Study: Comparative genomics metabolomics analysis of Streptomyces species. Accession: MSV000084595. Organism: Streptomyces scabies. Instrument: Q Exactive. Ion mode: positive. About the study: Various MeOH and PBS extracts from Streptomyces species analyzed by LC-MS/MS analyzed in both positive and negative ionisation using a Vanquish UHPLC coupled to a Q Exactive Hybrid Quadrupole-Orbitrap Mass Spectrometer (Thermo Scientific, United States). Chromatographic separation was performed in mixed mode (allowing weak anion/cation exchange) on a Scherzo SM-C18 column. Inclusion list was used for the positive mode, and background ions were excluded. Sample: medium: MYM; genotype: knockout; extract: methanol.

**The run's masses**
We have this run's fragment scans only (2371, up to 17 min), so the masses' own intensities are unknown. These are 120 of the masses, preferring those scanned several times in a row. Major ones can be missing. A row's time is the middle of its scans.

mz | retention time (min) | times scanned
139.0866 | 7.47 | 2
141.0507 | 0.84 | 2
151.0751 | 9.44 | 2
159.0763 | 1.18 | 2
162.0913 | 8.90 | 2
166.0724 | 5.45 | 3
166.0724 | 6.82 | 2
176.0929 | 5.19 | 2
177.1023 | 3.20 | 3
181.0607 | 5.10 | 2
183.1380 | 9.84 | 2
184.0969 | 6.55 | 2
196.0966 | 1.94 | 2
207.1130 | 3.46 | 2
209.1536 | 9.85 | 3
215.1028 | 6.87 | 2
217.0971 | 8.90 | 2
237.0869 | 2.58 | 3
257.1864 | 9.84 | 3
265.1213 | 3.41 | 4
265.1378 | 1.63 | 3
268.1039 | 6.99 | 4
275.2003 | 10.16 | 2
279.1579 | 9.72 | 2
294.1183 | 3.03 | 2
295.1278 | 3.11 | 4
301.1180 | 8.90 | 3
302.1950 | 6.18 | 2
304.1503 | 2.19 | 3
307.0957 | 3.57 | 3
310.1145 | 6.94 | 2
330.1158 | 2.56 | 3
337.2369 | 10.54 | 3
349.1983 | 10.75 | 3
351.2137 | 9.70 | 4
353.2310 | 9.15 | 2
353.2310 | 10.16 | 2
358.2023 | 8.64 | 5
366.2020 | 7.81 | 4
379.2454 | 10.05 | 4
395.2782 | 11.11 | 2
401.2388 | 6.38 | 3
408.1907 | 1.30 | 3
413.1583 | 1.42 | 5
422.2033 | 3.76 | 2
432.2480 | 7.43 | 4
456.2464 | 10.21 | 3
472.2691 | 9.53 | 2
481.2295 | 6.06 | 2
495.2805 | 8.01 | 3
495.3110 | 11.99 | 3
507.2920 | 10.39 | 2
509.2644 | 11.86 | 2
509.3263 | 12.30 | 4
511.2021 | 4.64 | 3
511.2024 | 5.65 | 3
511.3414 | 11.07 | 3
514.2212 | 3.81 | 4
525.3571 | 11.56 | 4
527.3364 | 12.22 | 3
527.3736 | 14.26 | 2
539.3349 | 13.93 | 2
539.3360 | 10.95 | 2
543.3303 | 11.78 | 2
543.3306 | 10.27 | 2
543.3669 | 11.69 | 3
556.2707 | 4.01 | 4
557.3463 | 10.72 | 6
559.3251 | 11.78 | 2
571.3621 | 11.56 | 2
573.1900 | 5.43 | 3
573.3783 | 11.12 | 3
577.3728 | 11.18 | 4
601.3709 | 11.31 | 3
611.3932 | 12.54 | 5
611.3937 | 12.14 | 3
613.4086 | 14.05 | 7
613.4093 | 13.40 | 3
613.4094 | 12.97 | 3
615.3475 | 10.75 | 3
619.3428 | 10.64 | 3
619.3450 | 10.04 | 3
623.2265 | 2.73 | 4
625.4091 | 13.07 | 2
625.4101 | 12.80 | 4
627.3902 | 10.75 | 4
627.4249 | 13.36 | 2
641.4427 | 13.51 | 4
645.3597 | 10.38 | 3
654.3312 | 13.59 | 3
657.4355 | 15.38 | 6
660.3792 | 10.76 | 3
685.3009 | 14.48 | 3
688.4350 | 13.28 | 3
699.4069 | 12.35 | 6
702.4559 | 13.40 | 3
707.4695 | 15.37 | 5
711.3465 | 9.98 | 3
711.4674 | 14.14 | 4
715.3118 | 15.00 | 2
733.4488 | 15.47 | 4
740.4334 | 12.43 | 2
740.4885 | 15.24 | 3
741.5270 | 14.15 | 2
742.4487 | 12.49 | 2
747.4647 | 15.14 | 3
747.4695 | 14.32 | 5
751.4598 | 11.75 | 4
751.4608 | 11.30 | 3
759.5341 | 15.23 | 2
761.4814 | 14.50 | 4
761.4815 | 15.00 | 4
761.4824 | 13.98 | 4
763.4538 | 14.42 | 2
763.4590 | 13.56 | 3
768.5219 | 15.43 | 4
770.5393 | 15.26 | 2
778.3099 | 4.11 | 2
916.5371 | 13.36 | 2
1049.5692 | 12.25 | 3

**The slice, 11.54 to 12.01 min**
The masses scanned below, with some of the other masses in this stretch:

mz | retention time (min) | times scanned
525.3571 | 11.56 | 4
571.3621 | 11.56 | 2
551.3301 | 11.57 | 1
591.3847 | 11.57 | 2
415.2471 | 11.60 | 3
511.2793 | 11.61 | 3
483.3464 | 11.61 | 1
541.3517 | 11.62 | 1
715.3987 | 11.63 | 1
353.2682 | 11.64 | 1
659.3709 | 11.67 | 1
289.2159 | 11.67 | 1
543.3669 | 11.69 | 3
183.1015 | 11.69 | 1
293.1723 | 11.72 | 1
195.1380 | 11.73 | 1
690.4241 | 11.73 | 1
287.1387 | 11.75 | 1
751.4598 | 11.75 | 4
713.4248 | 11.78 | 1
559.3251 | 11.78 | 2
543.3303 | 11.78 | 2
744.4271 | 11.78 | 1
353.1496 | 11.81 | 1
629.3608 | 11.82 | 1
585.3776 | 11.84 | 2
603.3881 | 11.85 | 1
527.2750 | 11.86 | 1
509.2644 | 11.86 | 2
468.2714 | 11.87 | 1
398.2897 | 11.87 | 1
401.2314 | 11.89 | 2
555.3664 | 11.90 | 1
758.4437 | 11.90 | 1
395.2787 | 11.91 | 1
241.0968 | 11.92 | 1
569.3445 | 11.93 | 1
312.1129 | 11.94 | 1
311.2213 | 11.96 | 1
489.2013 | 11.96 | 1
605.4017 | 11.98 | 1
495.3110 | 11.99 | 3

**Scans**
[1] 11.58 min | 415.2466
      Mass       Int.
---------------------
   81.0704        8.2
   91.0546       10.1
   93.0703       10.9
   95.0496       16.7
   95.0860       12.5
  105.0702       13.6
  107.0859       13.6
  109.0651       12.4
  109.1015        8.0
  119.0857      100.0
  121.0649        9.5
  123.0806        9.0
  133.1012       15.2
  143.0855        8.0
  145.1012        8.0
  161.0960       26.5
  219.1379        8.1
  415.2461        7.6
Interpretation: Composition C25H35O5+; not identified further.
Assigned peaks: 415.2461 C25H35O5+ precursor | 219.1379 C14H19O2+ loss of C11H16O3 | 161.0960 C11H13O+ | 145.1012 C11H13+ | 143.0855 C11H11+ | 133.1012 C10H13+ | 123.0806 C8H11O+ | 121.0649 C8H9O+ | 119.0857 C9H11+ | 109.1015 C8H13+ | 109.0651 C7H9O+ | 107.0859 C8H11+ | 105.0702 C8H9+ | 95.0860 C7H11+ | 95.0496 C6H7O+ | 93.0703 C7H9+ | 91.0546 C7H7+ | 81.0704 C6H9+

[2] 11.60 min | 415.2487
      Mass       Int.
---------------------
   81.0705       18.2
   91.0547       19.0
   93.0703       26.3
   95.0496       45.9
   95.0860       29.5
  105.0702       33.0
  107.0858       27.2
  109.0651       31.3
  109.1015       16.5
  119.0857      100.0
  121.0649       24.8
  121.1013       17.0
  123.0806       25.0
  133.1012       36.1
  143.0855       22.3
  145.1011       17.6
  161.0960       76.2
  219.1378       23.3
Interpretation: Composition C25H35O5+; not identified further.
Assigned peaks: 219.1378 C14H19O2+ loss of C11H16O3 | 161.0960 C11H13O+ | 145.1011 C11H13+ | 143.0855 C11H11+ | 133.1012 C10H13+ | 123.0806 C8H11O+ | 121.1013 C9H13+ | 121.0649 C8H9O+ | 119.0857 C9H11+ | 109.1015 C8H13+ | 109.0651 C7H9O+ | 107.0858 C8H11+ | 105.0702 C8H9+ | 95.0860 C7H11+ | 95.0496 C6H7O+ | 93.0703 C7H9+ | 91.0547 C7H7+ | 81.0705 C6H9+

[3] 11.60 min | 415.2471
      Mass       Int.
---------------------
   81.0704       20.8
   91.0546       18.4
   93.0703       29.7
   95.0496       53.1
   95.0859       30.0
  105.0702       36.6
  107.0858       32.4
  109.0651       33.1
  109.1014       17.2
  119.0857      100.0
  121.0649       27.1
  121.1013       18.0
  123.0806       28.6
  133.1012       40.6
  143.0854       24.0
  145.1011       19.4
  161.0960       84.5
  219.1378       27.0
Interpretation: Composition C25H35O5+; not identified further.
Assigned peaks: 219.1378 C14H19O2+ loss of C11H16O3 | 161.0960 C11H13O+ | 145.1011 C11H13+ | 143.0854 C11H11+ | 133.1012 C10H13+ | 123.0806 C8H11O+ | 121.1013 C9H13+ | 121.0649 C8H9O+ | 119.0857 C9H11+ | 109.1014 C8H13+ | 109.0651 C7H9O+ | 107.0858 C8H11+ | 105.0702 C8H9+ | 95.0859 C7H11+ | 95.0496 C6H7O+ | 93.0703 C7H9+ | 91.0546 C7H7+ | 81.0704 C6H9+

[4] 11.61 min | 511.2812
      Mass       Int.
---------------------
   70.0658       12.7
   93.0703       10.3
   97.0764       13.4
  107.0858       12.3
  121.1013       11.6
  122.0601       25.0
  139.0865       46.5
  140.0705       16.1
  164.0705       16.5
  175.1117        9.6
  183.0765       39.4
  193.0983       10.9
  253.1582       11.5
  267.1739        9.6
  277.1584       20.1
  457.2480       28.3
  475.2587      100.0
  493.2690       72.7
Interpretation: Ion C29H39N2O6+, likely [M+H]+ of C29H38N2O6; structure open.
Assigned peaks: 493.2690 C29H37N2O5+ loss of H2O | 475.2587 C29H35N2O4+ loss of 2 H2O | 457.2480 C29H33N2O3+ loss of 3 H2O | 277.1584 C20H21O+ | 267.1739 C19H23O+ | 253.1582 C18H21O+ | 193.0983 C10H13N2O2+ | 183.0765 C8H11N2O3+ | 175.1117 C12H15O+ | 164.0705 C9H10NO2+ | 140.0705 C7H10NO2+ | 139.0865 C7H11N2O+ | 122.0601 C7H8NO+ | 121.1013 C9H13+ | 107.0858 C8H11+ | 97.0764 C5H9N2+ | 93.0703 C7H9+ | 70.0658 C4H8N+

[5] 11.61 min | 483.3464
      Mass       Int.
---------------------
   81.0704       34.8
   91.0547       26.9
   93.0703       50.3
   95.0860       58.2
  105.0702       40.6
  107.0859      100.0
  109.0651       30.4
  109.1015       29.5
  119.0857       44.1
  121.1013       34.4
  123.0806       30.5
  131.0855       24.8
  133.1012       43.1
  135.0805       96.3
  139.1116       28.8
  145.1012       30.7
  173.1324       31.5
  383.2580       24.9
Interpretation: Composition C31H47O4+; not identified further.
Assigned peaks: 383.2580 C25H35O3+ loss of C6H12O | 173.1324 C13H17+ | 145.1012 C11H13+ | 139.1116 C9H15O+ | 135.0805 C9H11O+ | 133.1012 C10H13+ | 131.0855 C10H11+ | 123.0806 C8H11O+ | 121.1013 C9H13+ | 119.0857 C9H11+ | 109.1015 C8H13+ | 109.0651 C7H9O+ | 107.0859 C8H11+ | 105.0702 C8H9+ | 95.0860 C7H11+ | 93.0703 C7H9+ | 91.0547 C7H7+ | 81.0704 C6H9+

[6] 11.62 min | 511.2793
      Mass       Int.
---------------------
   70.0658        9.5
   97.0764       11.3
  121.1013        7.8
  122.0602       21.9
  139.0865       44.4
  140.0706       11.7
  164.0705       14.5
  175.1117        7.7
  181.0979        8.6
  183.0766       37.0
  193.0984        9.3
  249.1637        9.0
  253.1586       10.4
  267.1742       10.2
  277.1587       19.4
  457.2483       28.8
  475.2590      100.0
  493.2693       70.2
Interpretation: Ion C29H39N2O6+, likely [M+H]+ of C29H38N2O6; structure open.
Assigned peaks: 493.2693 C29H37N2O5+ loss of H2O | 475.2590 C29H35N2O4+ loss of 2 H2O | 457.2483 C29H33N2O3+ loss of 3 H2O | 277.1587 C20H21O+ | 267.1742 C19H23O+ | 253.1586 C18H21O+ | 249.1637 C19H21+ | 193.0984 C10H13N2O2+ | 183.0766 C8H11N2O3+ | 181.0979 C9H13N2O2+ | 175.1117 C12H15O+ | 164.0705 C9H10NO2+ | 140.0706 C7H10NO2+ | 139.0865 C7H11N2O+ | 122.0602 C7H8NO+ | 121.1013 C9H13+ | 97.0764 C5H9N2+ | 70.0658 C4H8N+

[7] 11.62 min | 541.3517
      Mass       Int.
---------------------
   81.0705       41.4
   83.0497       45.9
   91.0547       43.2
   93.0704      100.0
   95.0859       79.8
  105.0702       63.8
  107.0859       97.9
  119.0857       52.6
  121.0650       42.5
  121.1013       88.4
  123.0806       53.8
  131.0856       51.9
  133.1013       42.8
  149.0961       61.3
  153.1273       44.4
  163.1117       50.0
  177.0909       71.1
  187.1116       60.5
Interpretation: Ion C33H49O6+, likely [M+H]+ of C33H48O6; structure open.
Assigned peaks: 187.1116 C13H15O+ | 177.0909 C11H13O2+ | 163.1117 C11H15O+ | 153.1273 C10H17O+ | 149.0961 C10H13O+ | 133.1013 C10H13+ | 131.0856 C10H11+ | 123.0806 C8H11O+ | 121.1013 C9H13+ | 121.0650 C8H9O+ | 119.0857 C9H11+ | 107.0859 C8H11+ | 105.0702 C8H9+ | 95.0859 C7H11+ | 93.0704 C7H9+ | 91.0547 C7H7+ | 83.0497 C5H7O+ | 81.0705 C6H9+
Ranked candidates for C33H48O6 [M+H]+: Leptomycin, CCC(C=CC1OC(=O)C=CC1C)=CC(C)CC=CC(C)=CC(C)C(=O)C(C)C(O)C(C)CC(C)=CC(=O)O (19%) | none of these (81%)

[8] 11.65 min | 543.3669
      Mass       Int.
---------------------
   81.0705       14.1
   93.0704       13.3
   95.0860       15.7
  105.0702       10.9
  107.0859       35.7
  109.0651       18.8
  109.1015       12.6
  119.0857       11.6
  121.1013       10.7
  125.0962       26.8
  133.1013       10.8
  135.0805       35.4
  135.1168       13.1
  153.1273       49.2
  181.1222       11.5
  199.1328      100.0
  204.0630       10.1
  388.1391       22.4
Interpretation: Composition C33H51O6+; not identified further.
Assigned peaks: 199.1328 C11H19O3+ | 181.1222 C11H17O2+ | 153.1273 C10H17O+ | 135.1168 C10H15+ | 135.0805 C9H11O+ | 133.1013 C10H13+ | 125.0962 C8H13O+ | 121.1013 C9H13+ | 119.0857 C9H11+ | 109.1015 C8H13+ | 109.0651 C7H9O+ | 107.0859 C8H11+ | 105.0702 C8H9+ | 95.0860 C7H11+ | 93.0704 C7H9+ | 81.0705 C6H9+

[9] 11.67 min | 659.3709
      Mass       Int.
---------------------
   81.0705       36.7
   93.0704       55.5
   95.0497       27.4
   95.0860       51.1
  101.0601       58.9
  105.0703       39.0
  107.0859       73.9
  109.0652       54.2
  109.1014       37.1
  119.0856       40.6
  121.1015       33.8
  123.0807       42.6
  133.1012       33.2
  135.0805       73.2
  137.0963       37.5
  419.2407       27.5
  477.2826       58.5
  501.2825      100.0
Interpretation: By mass alone: 137.0963 C9H13O+, 135.0805 C9H11O+, 133.1012 C10H13+, 123.0807 C8H11O+, 121.1015 C9H13+, 119.0856 C9H11+, 109.1014 C8H13+, 109.0652 C7H9O+, 107.0859 C8H11+, 105.0703 C8H9+, 101.0601 C5H9O2+, 95.0860 C7H11+, 95.0497 C6H7O+, 93.0704 C7H9+, 81.0705 C6H9+. No formula scored well. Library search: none.

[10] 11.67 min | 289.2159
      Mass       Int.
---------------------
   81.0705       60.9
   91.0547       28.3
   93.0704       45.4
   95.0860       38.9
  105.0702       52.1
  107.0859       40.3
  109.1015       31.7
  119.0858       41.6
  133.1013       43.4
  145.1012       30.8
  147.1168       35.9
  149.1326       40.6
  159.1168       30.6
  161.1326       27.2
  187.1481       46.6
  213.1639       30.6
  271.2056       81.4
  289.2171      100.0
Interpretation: Composition C19H29O2+; not identified further.
Assigned peaks: 289.2171 C19H29O2+ precursor | 271.2056 C19H27O+ loss of H2O | 213.1639 C16H21+ loss of C3H8O2 | 187.1481 C14H19+ loss of C5H10O2 | 161.1326 C12H17+ loss of C7H12O2 | 159.1168 C12H15+ loss of C7H14O2 | 149.1326 C11H17+ loss of C8H12O2 | 147.1168 C11H15+ loss of C8H14O2 | 145.1012 C11H13+ loss of C8H16O2 | 133.1013 C10H13+ loss of C9H16O2 | 119.0858 C9H11+ loss of C10H18O2 | 109.1015 C8H13+ loss of C11H16O2 | 107.0859 C8H11+ loss of C11H18O2 | 105.0702 C8H9+ loss of C11H20O2 | 95.0860 C7H11+ loss of C12H18O2 | 93.0704 C7H9+ loss of C12H20O2 | 91.0547 C7H7+ loss of C12H22O2 | 81.0705 C6H9+

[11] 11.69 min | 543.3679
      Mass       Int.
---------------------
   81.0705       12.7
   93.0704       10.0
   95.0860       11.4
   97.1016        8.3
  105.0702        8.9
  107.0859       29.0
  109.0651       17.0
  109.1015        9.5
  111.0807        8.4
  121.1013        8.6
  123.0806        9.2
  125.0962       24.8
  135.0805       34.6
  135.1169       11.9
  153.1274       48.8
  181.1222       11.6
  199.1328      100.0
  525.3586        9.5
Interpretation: Composition C33H51O6+; not identified further.
Assigned peaks: 525.3586 C33H49O5+ loss of H2O | 199.1328 C11H19O3+ | 181.1222 C11H17O2+ | 153.1274 C10H17O+ | 135.1169 C10H15+ | 135.0805 C9H11O+ | 125.0962 C8H13O+ | 123.0806 C8H11O+ | 121.1013 C9H13+ | 111.0807 C7H11O+ | 109.1015 C8H13+ | 109.0651 C7H9O+ | 107.0859 C8H11+ | 105.0702 C8H9+ | 97.1016 C7H13+ | 95.0860 C7H11+ | 93.0704 C7H9+ | 81.0705 C6H9+

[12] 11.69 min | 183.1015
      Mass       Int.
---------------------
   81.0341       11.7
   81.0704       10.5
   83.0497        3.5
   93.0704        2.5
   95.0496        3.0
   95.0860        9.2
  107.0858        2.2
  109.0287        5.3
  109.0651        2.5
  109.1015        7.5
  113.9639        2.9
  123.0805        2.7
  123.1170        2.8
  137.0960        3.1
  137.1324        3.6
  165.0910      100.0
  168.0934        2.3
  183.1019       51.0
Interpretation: Ion C10H15O3+, likely [M+H]+ of C10H14O3; structure open.
Assigned peaks: 183.1019 C10H15O3+ precursor | 165.0910 C10H13O2+ loss of H2O | 109.1015 C8H13+ loss of C2H2O3 | 109.0287 C6H5O2+ loss of C4H10O | 95.0860 C7H11+ loss of C3H4O3 | 81.0704 C6H9+ loss of C4H6O3 | 81.0341 C5H5O+ loss of C5H10O2

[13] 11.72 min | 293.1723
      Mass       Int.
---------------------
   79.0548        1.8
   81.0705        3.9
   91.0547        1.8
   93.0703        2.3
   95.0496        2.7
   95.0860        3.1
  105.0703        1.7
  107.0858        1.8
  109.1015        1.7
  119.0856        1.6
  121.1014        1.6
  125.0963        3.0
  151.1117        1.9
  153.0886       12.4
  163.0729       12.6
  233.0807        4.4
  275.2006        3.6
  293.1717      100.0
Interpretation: Ion C15H26NaO4+, likely [M+Na]+ of C15H26O4; structure open.
Assigned peaks: 293.1717 C15H26NaO4+ precursor | 163.0729 C8H12NaO2+ loss of C7H14O2 | 153.0886 C7H14NaO2+ loss of C8H12O2 | 151.1117 C10H15O+ loss of C5H11NaO3 | 125.0963 C8H13O+ loss of C7H13NaO3 | 121.1014 C9H13+ loss of C6H13NaO4 | 119.0856 C9H11+ | 109.1015 C8H13+ loss of C7H13NaO4 | 107.0858 C8H11+ loss of C7H15NaO4 | 105.0703 C8H9+ | 95.0860 C7H11+ loss of C8H15NaO4 | 95.0496 C6H7O+ loss of C9H19NaO3 | 93.0703 C7H9+ | 91.0547 C7H7+ | 81.0705 C6H9+ | 79.0548 C6H7+

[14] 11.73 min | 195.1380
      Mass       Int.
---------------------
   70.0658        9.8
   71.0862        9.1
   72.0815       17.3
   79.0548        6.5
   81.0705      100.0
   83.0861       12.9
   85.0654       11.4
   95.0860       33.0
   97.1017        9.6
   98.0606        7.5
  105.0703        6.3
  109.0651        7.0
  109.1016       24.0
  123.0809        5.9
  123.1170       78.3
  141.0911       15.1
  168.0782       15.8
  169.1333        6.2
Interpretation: Composition C12H19O2+; not identified further.
Assigned peaks: 141.0911 C8H13O2+ loss of C4H6 | 123.1170 C9H15+ loss of C3H4O2 | 123.0809 C8H11O+ loss of C4H8O | 109.1016 C8H13+ loss of C4H6O2 | 109.0651 C7H9O+ loss of C5H10O | 105.0703 C8H9+ loss of C4H10O2 | 97.1017 C7H13+ loss of C5H6O2 | 95.0860 C7H11+ loss of C5H8O2 | 85.0654 C5H9O+ loss of C7H10O | 83.0861 C6H11+ loss of C6H8O2 | 81.0705 C6H9+ loss of C6H10O2 | 79.0548 C6H7+ loss of C6H12O2 | 71.0862 C5H11+ loss of C7H8O2

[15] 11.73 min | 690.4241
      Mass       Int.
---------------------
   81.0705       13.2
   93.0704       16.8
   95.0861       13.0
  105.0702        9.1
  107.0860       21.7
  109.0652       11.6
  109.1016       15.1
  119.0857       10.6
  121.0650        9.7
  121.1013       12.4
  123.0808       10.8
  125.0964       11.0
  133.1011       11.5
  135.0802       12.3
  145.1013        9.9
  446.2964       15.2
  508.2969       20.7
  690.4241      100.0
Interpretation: By mass alone: 145.1013 C11H13+, 133.1011 C10H13+, 125.0964 C8H13O+, 123.0808 C8H11O+, 121.1013 C9H13+, 121.0650 C8H9O+, 119.0857 C9H11+, 109.1016 C8H13+, 109.0652 C7H9O+, 107.0860 C8H11+, 105.0702 C8H9+, 95.0861 C7H11+, 93.0704 C7H9+, 81.0705 C6H9+. No formula scored well. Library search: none.

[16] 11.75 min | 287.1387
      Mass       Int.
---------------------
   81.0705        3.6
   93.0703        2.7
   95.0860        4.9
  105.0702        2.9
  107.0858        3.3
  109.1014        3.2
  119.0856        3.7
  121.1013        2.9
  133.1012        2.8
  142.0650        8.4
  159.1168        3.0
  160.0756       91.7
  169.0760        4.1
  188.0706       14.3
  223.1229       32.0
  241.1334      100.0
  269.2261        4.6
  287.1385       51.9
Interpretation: Ion C16H19N2O3+, likely [M+H]+ of C16H18N2O3; structure open.
Assigned peaks: 287.1385 C16H19N2O3+ precursor | 241.1334 C15H17N2O+ loss of CH2O2 | 223.1229 C15H15N2+ loss of CH2O2 + H2O | 188.0706 C11H10NO2+ loss of C5H9NO | 169.0760 C11H9N2+ loss of C5H10O3 | 160.0756 C10H10NO+ loss of C6H9NO2 | 142.0650 C10H8N+ loss of C6H11NO3 | 95.0860 C7H11+ loss of C9H8N2O3
Ranked candidates for C16H18N2O3 [M+H]+: Cc1cc(C(=O)NC(C(=O)O)C(C)C)nc2ccccc12 (in silico) (15%) | none of these (85%)

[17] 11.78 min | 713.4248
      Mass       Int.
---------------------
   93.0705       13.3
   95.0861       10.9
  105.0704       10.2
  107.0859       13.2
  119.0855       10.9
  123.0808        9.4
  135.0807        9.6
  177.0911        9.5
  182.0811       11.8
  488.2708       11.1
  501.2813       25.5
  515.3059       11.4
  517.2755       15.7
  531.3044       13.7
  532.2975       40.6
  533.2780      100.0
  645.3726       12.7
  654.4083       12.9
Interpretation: By mass alone: 135.0807 C9H11O+, 123.0808 C8H11O+, 119.0855 C9H11+, 107.0859 C8H11+, 105.0704 C8H9+, 95.0861 C7H11+, 93.0705 C7H9+. No formula scored well. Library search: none.

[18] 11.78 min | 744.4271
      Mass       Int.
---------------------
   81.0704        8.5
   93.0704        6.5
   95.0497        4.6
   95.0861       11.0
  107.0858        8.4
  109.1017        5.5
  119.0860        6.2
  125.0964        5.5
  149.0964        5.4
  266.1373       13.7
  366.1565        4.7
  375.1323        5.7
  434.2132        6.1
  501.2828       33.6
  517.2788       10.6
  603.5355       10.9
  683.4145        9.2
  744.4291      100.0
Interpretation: By mass alone: 149.0964 C10H13O+, 125.0964 C8H13O+, 119.0860 C9H11+, 109.1017 C8H13+, 107.0858 C8H11+, 95.0861 C7H11+, 95.0497 C6H7O+, 93.0704 C7H9+, 81.0704 C6H9+. No formula scored well. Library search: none.

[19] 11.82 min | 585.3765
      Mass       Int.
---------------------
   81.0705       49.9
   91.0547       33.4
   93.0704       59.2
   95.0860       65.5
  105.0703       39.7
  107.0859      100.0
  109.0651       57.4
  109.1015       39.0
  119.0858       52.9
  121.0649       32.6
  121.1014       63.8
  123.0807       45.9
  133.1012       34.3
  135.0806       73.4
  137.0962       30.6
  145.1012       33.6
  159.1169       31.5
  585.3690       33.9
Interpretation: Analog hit: carbenoxolone | CC1(C(=O)O)CCC2(C)CCC3(C)C(=CC(=O)C4C5(C)CCC(OC(=O)CCC(=O)O)C(C)(C)C5CCC43C)C2C1 | [M+H]+ | delta +14.0157 | +CH2. 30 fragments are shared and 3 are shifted. Ion C35H53O7+, neutral C35H52O7. The link is tentative.
Assigned peaks: 159.1169 C12H15+ | 145.1012 C11H13+ | 137.0962 C9H13O+ | 135.0806 C9H11O+ | 133.1012 C10H13+ | 123.0807 C8H11O+ | 121.1014 C9H13+ | 121.0649 C8H9O+ | 119.0858 C9H11+ | 109.1015 C8H13+ | 109.0651 C7H9O+ | 107.0859 C8H11+ | 105.0703 C8H9+ | 95.0860 C7H11+ | 93.0704 C7H9+ | 91.0547 C7H7+ | 81.0705 C6H9+

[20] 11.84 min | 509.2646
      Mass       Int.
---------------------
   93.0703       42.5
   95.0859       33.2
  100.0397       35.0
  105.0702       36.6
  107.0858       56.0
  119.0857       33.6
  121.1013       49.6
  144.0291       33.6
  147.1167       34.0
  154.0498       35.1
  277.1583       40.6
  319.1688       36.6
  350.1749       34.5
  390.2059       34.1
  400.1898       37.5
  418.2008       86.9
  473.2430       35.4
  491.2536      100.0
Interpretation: Composition C29H37N2O6+; not identified further.
Assigned peaks: 491.2536 C29H35N2O5+ loss of H2O | 473.2430 C29H33N2O4+ loss of 2 H2O | 418.2008 C26H28NO4+ loss of C3H9NO2 | 400.1898 C23H28O6+• | 390.2059 C25H28NO3+ loss of C4H9NO3 | 350.1749 C22H24NO3+ loss of C7H13NO3 | 319.1688 C22H23O2+ loss of C7H14N2O4 | 277.1583 C20H21O+ | 154.0498 C7H8NO3+ | 147.1167 C11H15+ | 144.0291 C5H6NO4+ | 121.1013 C9H13+ | 119.0857 C9H11+ | 107.0858 C8H11+ | 105.0702 C8H9+ | 100.0397 C4H6NO2+ | 95.0859 C7H11+ | 93.0703 C7H9+

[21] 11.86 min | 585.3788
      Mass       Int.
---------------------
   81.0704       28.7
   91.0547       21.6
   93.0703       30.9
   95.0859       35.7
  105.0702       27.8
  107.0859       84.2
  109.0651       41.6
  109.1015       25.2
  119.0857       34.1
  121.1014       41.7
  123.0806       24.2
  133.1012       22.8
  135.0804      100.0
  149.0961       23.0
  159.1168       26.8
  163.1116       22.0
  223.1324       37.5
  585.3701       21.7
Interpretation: Composition C35H53O7+; not identified further.
Assigned peaks: 223.1324 C13H19O3+ | 163.1116 C11H15O+ | 159.1168 C12H15+ | 149.0961 C10H13O+ | 135.0804 C9H11O+ | 133.1012 C10H13+ | 123.0806 C8H11O+ | 121.1014 C9H13+ | 119.0857 C9H11+ | 109.1015 C8H13+ | 109.0651 C7H9O+ | 107.0859 C8H11+ | 105.0702 C8H9+ | 95.0859 C7H11+ | 93.0703 C7H9+ | 91.0547 C7H7+ | 81.0704 C6H9+

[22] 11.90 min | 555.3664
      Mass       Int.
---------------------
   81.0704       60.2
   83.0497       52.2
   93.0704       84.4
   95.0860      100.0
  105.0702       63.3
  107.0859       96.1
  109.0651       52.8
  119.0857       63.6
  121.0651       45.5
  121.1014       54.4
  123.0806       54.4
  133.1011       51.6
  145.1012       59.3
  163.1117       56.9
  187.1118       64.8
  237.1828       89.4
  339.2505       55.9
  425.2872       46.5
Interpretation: Composition C34H51O6+; not identified further.
Assigned peaks: 187.1118 C13H15O+ | 163.1117 C11H15O+ | 145.1012 C11H13+ | 133.1011 C10H13+ | 123.0806 C8H11O+ | 121.1014 C9H13+ | 121.0651 C8H9O+ | 119.0857 C9H11+ | 109.0651 C7H9O+ | 107.0859 C8H11+ | 105.0702 C8H9+ | 95.0860 C7H11+ | 93.0704 C7H9+ | 83.0497 C5H7O+ | 81.0704 C6H9+

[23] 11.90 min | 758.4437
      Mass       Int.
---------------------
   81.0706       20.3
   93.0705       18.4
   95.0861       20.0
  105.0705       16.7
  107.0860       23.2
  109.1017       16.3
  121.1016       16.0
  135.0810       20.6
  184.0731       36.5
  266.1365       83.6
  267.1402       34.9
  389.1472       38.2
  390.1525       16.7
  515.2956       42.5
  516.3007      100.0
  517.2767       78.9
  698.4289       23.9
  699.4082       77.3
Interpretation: By mass alone: 135.0810 C9H11O+, 121.1016 C9H13+, 109.1017 C8H13+, 107.0860 C8H11+, 105.0705 C8H9+, 95.0861 C7H11+, 93.0705 C7H9+. No formula scored well. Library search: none.

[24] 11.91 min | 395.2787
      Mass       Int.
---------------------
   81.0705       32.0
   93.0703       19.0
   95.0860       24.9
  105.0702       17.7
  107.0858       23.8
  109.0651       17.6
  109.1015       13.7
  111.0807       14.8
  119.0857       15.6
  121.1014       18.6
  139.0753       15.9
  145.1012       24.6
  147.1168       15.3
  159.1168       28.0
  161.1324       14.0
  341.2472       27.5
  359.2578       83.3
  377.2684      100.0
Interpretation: Tentative composition C23H39O5+.
Assigned peaks: 377.2684 C23H37O4+ loss of H2O | 359.2578 C23H35O3+ loss of 2 H2O | 341.2472 C23H33O2+ loss of 3 H2O | 161.1324 C12H17+ | 159.1168 C12H15+ | 147.1168 C11H15+ | 145.1012 C11H13+ | 139.0753 C8H11O2+ | 121.1014 C9H13+ | 119.0857 C9H11+ | 111.0807 C7H11O+ | 109.1015 C8H13+ | 109.0651 C7H9O+ | 107.0858 C8H11+ | 105.0702 C8H9+ | 95.0860 C7H11+ | 93.0703 C7H9+ | 81.0705 C6H9+

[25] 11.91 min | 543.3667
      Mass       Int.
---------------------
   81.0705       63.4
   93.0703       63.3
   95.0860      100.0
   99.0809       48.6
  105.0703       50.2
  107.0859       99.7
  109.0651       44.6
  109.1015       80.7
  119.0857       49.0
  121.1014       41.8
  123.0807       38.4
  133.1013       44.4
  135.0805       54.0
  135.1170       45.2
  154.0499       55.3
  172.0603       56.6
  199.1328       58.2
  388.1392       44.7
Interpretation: Level 3: related to the [M+H-H2O]+ ion of alisol A 24-acetate, CC(=O)OC(C(O)CC(C)C1=C2CC(O)C3C4(C)CCC(=O)C(C)(C)C4CCC3(C)C2(C)CC1)C(C)(C)O, with +CO (+27.9949 Da). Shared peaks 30, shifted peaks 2. That gives C33H51O6+. The formula is firmer than the structure.
Assigned peaks: 135.1170 C10H15+ | 135.0805 C9H11O+ | 133.1013 C10H13+ | 123.0807 C8H11O+ | 121.1014 C9H13+ | 119.0857 C9H11+ | 109.1015 C8H13+ | 109.0651 C7H9O+ | 107.0859 C8H11+ | 105.0703 C8H9+ | 95.0860 C7H11+ | 93.0703 C7H9+ | 81.0705 C6H9+

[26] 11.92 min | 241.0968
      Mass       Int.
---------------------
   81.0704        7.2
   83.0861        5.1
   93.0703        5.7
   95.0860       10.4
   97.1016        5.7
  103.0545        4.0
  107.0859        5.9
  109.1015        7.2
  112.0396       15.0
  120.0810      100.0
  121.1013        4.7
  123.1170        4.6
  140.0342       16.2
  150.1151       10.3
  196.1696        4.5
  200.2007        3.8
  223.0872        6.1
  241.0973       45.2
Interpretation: Tentative composition C14H13N2O2+.
Assigned peaks: 241.0973 C14H13N2O2+ precursor | 223.0872 C14H11N2O+ loss of H2O | 120.0810 C8H10N+ loss of C6H3NO2 | 112.0396 C5H6NO2+ loss of C9H7N | 93.0703 C7H9+ loss of C7H4N2O2 | 81.0704 C6H9+ loss of C8H4N2O2
Ranked candidates for C14H14N2O3 [M+H-H2O]+: O=C(Nc1ccc(CCO)cc1)c1ncccc1O (10%) | 3-hydroxy-N-(2-hydroxy-2-phenylethyl)pyridine-2-carboxamide, O=C(NCC(O)c1ccccc1)c1ncccc1O (5%) | none of these (85%)

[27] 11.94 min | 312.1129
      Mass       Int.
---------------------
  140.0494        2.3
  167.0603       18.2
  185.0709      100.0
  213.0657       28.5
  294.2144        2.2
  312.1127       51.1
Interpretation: Ion C20H14N3O+, likely [M+H]+ of C20H13N3O; structure open.
Assigned peaks: 312.1127 C20H14N3O+ precursor | 185.0709 C11H9N2O+ loss of C9H5N | 167.0603 C11H7N2+ loss of C9H7NO
Ranked candidates for C20H13N3O [M+H]+: (1H-Indol-3-yl)(9H-pyrido[3,4-b]indol-1-yl)methanone, O=C(c1c[nH]c2ccccc12)c1nccc2c1[nH]c1ccccc12 (16%) | Marinoquinoline F, O=C(c1c[nH]c2ccccc12)c1nc2ccccc2c2cc[nH]c12 (10%) | none of these (74%)

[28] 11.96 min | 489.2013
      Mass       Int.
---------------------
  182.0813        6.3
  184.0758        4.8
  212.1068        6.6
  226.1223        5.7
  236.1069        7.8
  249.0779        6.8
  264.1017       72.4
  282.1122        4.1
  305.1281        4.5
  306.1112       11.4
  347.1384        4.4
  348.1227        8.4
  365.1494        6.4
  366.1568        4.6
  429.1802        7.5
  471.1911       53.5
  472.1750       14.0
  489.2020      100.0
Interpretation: Composition C28H29N2O6+; not identified further.
Assigned peaks: 489.2020 C28H29N2O6+ precursor | 472.1750 C28H26NO6+ loss of NH3 | 471.1911 C28H27N2O5+ loss of H2O | 429.1802 C26H25N2O4+ loss of C2H4O2 | 365.1494 C21H21N2O4+ loss of C7H8O2 | 348.1227 C21H18NO4+ loss of C7H11NO2 | 347.1384 C21H19N2O3+ loss of C7H10O3 | 306.1112 C16H18O6+• | 305.1281 C19H17N2O2+ loss of C9H12O4 | 282.1122 C17H16NO3+ | 264.1017 C17H14NO2+ | 236.1069 C16H14NO+ | 226.1223 C15H16NO+ | 212.1068 C14H14NO+ | 184.0758 C12H10NO+ | 182.0813 C9H12NO3+

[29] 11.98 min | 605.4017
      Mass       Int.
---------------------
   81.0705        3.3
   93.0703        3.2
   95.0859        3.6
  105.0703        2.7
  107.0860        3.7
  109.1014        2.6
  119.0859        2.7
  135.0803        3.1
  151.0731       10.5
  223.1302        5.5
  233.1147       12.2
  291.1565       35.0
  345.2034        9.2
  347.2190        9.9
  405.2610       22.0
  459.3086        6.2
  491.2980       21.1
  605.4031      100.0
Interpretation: Ion C33H58NaO8+, likely [M+Na]+ of C33H58O8; structure open.
Assigned peaks: 605.4031 C33H58NaO8+ precursor | 491.2980 C26H44NaO7+ loss of C7H14O | 459.3086 C26H44NaO5+ loss of C7H14O3 | 405.2610 C22H38NaO5+ | 347.2190 C19H32NaO4+ | 345.2034 C19H30NaO4+ | 291.1565 C15H24NaO4+ | 233.1147 C12H18NaO3+ | 223.1302 C11H20NaO3+ | 151.0731 C7H12NaO2+ | 135.0803 C9H11O+ | 119.0859 C9H11+ | 109.1014 C8H13+ | 107.0860 C8H11+ | 105.0703 C8H9+ | 95.0859 C7H11+ | 93.0703 C7H9+ | 81.0705 C6H9+

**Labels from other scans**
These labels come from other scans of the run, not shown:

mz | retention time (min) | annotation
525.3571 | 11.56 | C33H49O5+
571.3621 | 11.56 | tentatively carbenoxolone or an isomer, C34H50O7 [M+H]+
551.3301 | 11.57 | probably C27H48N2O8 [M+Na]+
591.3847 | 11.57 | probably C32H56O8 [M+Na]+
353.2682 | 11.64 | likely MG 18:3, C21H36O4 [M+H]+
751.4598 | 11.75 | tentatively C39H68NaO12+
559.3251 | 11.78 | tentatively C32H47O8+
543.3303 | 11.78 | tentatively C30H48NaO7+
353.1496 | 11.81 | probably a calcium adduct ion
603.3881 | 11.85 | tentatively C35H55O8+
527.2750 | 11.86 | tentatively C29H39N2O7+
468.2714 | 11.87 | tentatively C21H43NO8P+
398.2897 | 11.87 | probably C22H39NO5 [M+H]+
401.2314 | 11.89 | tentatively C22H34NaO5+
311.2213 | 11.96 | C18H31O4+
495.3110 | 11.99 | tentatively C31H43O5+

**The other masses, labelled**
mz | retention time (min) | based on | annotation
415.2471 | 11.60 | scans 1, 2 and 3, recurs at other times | C25H35O5+ (perhaps background, or a peak's tail)
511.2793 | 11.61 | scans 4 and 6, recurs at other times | probably C29H38N2O6 [M+H]+ (perhaps background, or a peak's tail)
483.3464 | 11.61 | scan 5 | C31H47O4+
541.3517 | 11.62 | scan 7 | probably C33H48O6 [M+H]+
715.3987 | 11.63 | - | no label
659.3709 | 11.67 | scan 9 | no label
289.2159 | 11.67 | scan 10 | C19H29O2+
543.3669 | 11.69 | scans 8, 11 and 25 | C33H51O6+
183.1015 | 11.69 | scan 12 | probably C10H14O3 [M+H]+
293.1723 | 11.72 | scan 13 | probably C15H26O4 [M+Na]+
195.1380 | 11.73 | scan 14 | C12H19O2+
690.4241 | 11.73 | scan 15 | no label
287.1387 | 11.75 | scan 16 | probably C16H18N2O3 [M+H]+
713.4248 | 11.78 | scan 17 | no label
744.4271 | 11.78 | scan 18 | no label
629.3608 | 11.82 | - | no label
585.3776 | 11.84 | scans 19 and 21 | probably C35H52O7 [M+H]+
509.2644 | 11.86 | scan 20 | C29H37N2O6+
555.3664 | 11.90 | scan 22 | C34H51O6+
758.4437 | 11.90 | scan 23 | no label
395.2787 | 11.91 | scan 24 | tentatively C23H39O5+
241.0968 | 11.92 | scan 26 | tentatively C14H13N2O2+
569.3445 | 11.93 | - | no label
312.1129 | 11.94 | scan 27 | probably C20H13N3O [M+H]+
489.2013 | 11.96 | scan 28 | C28H29N2O6+
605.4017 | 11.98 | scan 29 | probably C33H58O8 [M+Na]+